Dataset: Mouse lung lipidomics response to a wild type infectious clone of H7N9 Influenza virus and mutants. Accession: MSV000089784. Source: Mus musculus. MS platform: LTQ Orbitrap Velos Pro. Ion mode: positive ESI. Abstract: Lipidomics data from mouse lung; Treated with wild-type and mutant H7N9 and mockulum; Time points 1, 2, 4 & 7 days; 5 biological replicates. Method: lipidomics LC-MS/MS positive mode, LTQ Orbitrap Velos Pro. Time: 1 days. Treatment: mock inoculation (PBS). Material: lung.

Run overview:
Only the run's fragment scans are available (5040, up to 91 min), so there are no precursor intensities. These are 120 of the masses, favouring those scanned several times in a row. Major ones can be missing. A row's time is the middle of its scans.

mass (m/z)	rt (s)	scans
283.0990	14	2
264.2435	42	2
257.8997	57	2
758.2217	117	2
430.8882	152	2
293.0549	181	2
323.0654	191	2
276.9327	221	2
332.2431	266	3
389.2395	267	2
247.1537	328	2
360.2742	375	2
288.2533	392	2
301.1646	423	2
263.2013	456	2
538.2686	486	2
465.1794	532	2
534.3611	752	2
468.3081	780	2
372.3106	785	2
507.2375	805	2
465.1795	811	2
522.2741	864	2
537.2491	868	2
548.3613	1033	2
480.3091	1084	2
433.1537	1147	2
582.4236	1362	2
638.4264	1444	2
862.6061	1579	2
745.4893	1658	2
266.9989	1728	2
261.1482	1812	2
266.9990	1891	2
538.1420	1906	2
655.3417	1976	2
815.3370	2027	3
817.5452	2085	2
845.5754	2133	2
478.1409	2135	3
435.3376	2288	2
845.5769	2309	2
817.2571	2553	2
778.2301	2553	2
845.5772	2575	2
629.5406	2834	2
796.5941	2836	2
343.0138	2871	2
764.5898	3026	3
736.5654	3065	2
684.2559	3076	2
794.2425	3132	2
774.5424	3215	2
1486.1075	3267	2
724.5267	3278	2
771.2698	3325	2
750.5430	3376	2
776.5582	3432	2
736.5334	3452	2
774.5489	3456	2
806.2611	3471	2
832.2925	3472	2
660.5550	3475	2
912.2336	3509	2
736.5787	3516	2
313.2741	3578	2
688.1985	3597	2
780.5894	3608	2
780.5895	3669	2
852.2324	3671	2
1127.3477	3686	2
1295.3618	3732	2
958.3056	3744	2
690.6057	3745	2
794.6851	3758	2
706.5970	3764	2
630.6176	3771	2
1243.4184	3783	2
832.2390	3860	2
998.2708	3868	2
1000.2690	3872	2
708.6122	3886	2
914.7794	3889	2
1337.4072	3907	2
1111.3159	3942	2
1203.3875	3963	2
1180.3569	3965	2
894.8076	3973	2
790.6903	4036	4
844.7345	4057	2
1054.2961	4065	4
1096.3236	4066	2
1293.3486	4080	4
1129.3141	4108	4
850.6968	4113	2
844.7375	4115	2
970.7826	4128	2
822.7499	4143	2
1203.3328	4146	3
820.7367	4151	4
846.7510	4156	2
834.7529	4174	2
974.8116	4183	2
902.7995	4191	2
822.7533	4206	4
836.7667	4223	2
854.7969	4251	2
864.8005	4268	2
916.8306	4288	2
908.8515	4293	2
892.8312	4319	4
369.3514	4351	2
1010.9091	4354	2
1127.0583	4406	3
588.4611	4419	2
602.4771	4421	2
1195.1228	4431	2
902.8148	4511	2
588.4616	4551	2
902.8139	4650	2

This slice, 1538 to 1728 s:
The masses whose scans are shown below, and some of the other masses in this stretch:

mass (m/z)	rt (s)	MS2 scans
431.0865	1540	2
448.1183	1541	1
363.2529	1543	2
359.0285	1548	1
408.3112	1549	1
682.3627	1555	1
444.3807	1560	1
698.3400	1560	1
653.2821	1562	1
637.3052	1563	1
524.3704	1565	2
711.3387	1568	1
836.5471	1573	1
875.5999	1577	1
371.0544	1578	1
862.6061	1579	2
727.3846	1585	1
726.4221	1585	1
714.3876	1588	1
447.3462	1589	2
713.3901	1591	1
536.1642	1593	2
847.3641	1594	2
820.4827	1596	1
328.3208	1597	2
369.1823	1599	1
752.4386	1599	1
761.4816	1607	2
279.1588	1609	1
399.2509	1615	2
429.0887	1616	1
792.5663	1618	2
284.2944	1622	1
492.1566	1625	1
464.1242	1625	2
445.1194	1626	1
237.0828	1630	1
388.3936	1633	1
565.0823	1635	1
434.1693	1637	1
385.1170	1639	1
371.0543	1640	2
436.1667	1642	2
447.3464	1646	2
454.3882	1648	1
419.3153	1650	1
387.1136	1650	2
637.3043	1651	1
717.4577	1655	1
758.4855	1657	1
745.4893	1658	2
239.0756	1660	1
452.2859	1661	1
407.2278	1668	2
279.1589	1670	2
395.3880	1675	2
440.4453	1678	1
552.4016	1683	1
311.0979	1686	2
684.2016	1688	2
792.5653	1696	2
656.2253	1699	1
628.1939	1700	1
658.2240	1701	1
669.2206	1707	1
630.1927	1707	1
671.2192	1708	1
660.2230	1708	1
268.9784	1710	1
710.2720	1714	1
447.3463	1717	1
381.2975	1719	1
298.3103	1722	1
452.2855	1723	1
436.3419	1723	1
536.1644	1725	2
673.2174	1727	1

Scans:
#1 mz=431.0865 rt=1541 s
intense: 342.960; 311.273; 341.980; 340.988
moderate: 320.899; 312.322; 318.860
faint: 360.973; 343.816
Reads as inorganic or metal-containing ion.

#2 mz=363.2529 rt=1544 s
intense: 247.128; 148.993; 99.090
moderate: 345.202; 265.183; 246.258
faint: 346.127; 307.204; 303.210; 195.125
The ion is C22H35O4+. This scan alone may not settle the call. Much of the strong signal is not assigned to this ion.

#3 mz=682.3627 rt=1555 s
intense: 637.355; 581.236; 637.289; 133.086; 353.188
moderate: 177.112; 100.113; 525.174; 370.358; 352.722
Fragments with one fitting formula: 133.086 C6H13O3+, 100.113 C6H14N+. Often a marker: 133.086 (polyethylene glycol unit); isomers are possible. No confident formula. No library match.

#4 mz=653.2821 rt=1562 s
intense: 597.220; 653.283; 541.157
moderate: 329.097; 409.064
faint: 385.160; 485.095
Mass differences fit C4H8 to 597.220. Candidate ion formulas, none certain: C29H49O14S+, score 0.33. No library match.

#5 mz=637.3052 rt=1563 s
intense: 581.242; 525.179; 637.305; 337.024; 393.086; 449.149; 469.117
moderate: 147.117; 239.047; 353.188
Best ion formula, uncertain: C33H51O8P2+.
Peak assignments: 637.305 C33H51O8P2+ (precursor); 581.242 C29H43O8P2+ (loss of C4H8); 525.179 C25H35O8P2+; 469.117 C21H27O8P2+; 449.149 C19H31O8P2+; 393.086 C15H23O8P2+; 353.188 C19H30O4P+; 337.024 C11H15O8P2+; 239.047 C11H12O4P+; 147.117 C11H15+
Candidates for C33H50O8P2 [M+H]+, with the chance of each: CC(C)(C)c1ccc(OP2(=O)OCC3(CO2)COP(=O)(Oc2ccc(C(C)(C)C)cc2C(C)(C)C)OC3)c(C(C)(C)C)c1, p=0.28; other, p=0.72

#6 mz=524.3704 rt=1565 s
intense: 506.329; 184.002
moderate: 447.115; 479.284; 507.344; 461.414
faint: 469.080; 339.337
Best ion formula, uncertain: C26H55NO7P+. Much of the strong signal is not assigned to this ion.

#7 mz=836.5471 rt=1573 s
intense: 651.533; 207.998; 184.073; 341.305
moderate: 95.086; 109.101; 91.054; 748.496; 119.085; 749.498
Fragments with one fitting formula: 119.085 C9H11+, 109.101 C8H13+, 95.086 C7H11+, 91.054 C7H7+. No confident formula. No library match.

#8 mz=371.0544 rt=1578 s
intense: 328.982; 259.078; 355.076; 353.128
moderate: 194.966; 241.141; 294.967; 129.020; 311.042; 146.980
Reads as metal adduct ion. This scan alone may not settle the call.

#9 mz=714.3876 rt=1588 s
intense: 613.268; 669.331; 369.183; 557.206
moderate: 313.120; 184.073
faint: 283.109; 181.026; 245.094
Mass differences fit C2H7N to 669.331. Candidate ion formulas, none certain: C30H61NNaO16+, score 0.19. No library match.

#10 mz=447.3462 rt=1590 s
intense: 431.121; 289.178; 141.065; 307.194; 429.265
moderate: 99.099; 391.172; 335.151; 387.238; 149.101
C28H47O4+; most likely C28H46O4 as [M+H]+. No structure assigned. Much of the strong signal is not assigned to this ion.

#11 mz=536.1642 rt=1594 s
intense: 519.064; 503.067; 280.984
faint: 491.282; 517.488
Reads as siloxane background ion. This scan alone may not settle the call.

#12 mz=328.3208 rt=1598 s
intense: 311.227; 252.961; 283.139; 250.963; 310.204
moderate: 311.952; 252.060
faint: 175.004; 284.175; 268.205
Best ion formula, uncertain: C20H42NO2+. Much of the strong signal is not assigned to this ion.

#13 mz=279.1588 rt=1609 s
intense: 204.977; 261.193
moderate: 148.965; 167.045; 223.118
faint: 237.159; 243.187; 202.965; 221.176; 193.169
The ion is C16H23O4+. This scan alone may not settle the call. Much of the strong signal is not assigned to this ion.

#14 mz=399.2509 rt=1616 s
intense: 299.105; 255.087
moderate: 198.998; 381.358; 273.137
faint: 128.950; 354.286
The ion is C18H40O7P+. This scan alone may not settle the call. Much of the strong signal is not assigned to this ion.

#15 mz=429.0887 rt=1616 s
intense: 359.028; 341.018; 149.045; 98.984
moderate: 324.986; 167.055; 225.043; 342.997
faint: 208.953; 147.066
Reads as siloxane background ion.

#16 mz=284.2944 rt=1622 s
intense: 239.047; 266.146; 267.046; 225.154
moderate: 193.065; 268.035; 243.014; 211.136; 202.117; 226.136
Best ion formula, uncertain: C18H38NO+. Much of the strong signal is not assigned to this ion.

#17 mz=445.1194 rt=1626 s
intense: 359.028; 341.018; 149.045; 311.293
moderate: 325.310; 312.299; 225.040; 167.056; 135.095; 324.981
Reads as siloxane background ion.

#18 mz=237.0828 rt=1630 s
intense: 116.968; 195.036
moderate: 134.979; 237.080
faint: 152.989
Reads as inorganic or metal-containing ion.

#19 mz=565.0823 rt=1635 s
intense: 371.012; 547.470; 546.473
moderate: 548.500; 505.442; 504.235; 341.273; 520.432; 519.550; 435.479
[M+H]+ of C16H26N2O16P2; a weak lead is dTDP-D-glucose, Cc1cn(C2CC(O)C(COP(=O)(O)OP(=O)(O)OC3OC(CO)C(O)C(O)C3O)O2)c(=O)[nH]c1=O or something close to it. This scan alone may not settle the call.
Peak assignments: 371.012 C9H12N2O12P+

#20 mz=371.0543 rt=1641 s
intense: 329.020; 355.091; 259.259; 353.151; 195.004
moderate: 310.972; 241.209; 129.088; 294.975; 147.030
Reads as metal adduct ion. This scan alone may not settle the call.

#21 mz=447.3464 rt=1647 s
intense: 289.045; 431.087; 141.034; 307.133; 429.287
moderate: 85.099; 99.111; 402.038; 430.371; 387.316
Best ion formula, uncertain: C28H47O4+. Much of the strong signal is not assigned to this ion.

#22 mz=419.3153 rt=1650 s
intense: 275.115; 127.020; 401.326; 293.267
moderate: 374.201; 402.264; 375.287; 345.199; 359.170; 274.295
Best ion formula, uncertain: C26H43O4+. This scan alone may not settle the call. Much of the strong signal is not assigned to this ion.

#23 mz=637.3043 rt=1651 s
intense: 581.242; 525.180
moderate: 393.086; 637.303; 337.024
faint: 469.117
Mass differences fit C4H8 to 581.242. Candidate ion formulas, none certain: C33H51O8P2+, score 0.29. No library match.

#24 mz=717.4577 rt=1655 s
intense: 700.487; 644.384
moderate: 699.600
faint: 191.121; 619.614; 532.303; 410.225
Best ion formula, uncertain: C42H61N4O6+. This scan alone may not settle the call. Much of the strong signal is not assigned to this ion.

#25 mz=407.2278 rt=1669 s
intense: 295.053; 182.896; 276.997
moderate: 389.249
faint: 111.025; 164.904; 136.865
The ion is C20H39O4S2+. This scan alone may not settle the call. Much of the strong signal is not assigned to this ion.

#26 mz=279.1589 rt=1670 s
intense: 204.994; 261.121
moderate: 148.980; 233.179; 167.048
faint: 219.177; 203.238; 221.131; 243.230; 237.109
The ion is C16H23O4+. This scan alone may not settle the call. Much of the strong signal is not assigned to this ion.

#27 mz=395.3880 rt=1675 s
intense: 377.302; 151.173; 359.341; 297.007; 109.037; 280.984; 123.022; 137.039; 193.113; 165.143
The ion is C26H51O2+. This scan alone may not settle the call. Much of the strong signal is not assigned to this ion.

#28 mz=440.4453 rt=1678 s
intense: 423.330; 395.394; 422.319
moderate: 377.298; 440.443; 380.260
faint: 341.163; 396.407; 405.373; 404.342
Best ion formula, uncertain: C28H58NO2+. This scan alone may not settle the call. Much of the strong signal is not assigned to this ion.

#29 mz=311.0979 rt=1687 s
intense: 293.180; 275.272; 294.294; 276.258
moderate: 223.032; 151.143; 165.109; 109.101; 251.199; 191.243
Reads as siloxane background ion. This scan alone may not settle the call.

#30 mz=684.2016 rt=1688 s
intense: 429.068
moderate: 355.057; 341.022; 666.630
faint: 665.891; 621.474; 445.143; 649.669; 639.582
Reads as siloxane background ion. This scan alone may not settle the call.

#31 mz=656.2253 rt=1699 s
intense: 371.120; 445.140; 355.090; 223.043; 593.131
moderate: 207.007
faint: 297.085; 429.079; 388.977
Reads as siloxane background ion. This scan alone may not settle the call.

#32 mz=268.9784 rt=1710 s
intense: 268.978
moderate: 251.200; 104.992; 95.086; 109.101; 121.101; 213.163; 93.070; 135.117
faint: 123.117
No confident formula. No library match.

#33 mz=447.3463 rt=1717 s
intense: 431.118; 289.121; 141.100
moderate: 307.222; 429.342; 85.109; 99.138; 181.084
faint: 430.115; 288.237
Best ion formula, uncertain: C28H47O4+. Much of the strong signal is not assigned to this ion.

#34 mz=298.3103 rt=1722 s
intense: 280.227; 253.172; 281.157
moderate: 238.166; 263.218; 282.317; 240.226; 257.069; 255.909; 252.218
Best ion formula, uncertain: C19H40NO+.

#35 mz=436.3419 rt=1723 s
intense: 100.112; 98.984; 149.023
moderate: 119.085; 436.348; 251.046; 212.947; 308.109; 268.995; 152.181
Fragments with one fitting formula: 119.085 C9H11+, 100.112 C6H14N+. No confident formula. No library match.

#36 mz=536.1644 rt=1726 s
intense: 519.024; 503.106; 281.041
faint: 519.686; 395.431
Reads as siloxane background ion. This scan alone may not settle the call.

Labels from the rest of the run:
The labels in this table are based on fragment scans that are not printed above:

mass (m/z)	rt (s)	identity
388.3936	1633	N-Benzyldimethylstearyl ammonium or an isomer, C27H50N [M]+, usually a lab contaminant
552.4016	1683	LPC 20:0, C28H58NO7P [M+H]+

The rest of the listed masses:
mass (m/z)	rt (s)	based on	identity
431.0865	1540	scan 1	probably an inorganic or metal-containing ion
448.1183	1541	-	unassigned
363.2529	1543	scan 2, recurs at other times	probably C22H35O4+ (the spectrum may be mixed) (perhaps background, or a peak's tail)
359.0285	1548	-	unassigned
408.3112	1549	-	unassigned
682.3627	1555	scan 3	unassigned
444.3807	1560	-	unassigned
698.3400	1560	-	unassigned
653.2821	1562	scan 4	unassigned
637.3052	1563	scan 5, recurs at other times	tentatively C33H51O8P2+ (perhaps background, or a peak's tail)
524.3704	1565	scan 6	tentatively C26H55NO7P+ (the spectrum may be mixed)
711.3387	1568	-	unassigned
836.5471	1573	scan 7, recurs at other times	unassigned (perhaps background, or a peak's tail)
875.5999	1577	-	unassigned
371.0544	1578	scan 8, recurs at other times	probably a metal adduct ion (perhaps background, or a peak's tail)
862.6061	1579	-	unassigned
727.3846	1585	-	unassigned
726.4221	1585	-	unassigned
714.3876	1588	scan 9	unassigned
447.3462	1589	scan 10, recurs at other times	probably C28H46O4 [M+H]+ (the spectrum may be mixed) (perhaps background, or a peak's tail)
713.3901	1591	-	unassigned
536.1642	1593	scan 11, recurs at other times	probably a siloxane background ion (perhaps background, or a peak's tail)
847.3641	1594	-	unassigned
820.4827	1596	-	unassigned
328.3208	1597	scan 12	tentatively C20H42NO2+ (the spectrum may be mixed)
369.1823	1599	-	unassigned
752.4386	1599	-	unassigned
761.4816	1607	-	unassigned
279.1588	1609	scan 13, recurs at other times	probably C16H23O4+ (the spectrum may be mixed) (perhaps background, or a peak's tail)
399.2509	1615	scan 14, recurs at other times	probably C18H40O7P+ (the spectrum may be mixed) (perhaps background, or a peak's tail)
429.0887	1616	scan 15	probably a siloxane background ion
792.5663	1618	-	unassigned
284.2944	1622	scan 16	tentatively C18H38NO+ (the spectrum may be mixed)
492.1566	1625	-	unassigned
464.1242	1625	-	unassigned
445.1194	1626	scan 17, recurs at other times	probably a siloxane background ion (perhaps background, or a peak's tail)
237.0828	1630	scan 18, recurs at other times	probably an inorganic or metal-containing ion (perhaps background, or a peak's tail)
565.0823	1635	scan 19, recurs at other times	tentatively dTDP-D-glucose or an isomer, C16H26N2O16P2 [M+H]+ (perhaps background, or a peak's tail)
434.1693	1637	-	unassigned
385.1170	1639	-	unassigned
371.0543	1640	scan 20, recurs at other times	probably a metal adduct ion (perhaps background, or a peak's tail)
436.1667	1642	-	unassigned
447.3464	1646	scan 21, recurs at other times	tentatively C28H47O4+ (the spectrum may be mixed) (perhaps background, or a peak's tail)
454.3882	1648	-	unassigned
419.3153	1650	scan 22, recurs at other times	tentatively C26H43O4+ (the spectrum may be mixed) (perhaps background, or a peak's tail)
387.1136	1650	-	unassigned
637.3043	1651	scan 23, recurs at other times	unassigned (perhaps background, or a peak's tail)
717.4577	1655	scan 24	tentatively C42H61N4O6+ (the spectrum may be mixed)
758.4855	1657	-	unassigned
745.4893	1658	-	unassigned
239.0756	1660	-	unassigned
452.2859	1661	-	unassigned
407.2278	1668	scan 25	probably C20H39O4S2+ (the spectrum may be mixed)
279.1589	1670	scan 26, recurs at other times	probably C16H23O4+ (the spectrum may be mixed) (perhaps background, or a peak's tail)
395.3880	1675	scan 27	probably C26H51O2+ (the spectrum may be mixed)
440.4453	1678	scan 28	tentatively C28H58NO2+ (the spectrum may be mixed)
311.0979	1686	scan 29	probably a siloxane background ion
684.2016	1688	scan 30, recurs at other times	probably a siloxane background ion (perhaps background, or a peak's tail)
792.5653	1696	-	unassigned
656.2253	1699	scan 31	probably a siloxane background ion
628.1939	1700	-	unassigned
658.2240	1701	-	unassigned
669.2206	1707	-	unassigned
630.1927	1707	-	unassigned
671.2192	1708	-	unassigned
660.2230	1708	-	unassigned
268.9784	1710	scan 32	unassigned
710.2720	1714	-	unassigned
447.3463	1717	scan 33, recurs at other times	tentatively C28H47O4+ (the spectrum may be mixed) (perhaps background, or a peak's tail)
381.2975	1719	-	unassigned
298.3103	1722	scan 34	tentatively C19H40NO+
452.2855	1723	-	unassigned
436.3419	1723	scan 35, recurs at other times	unassigned (perhaps background, or a peak's tail)
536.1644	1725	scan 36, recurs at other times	probably a siloxane background ion (perhaps background, or a peak's tail)
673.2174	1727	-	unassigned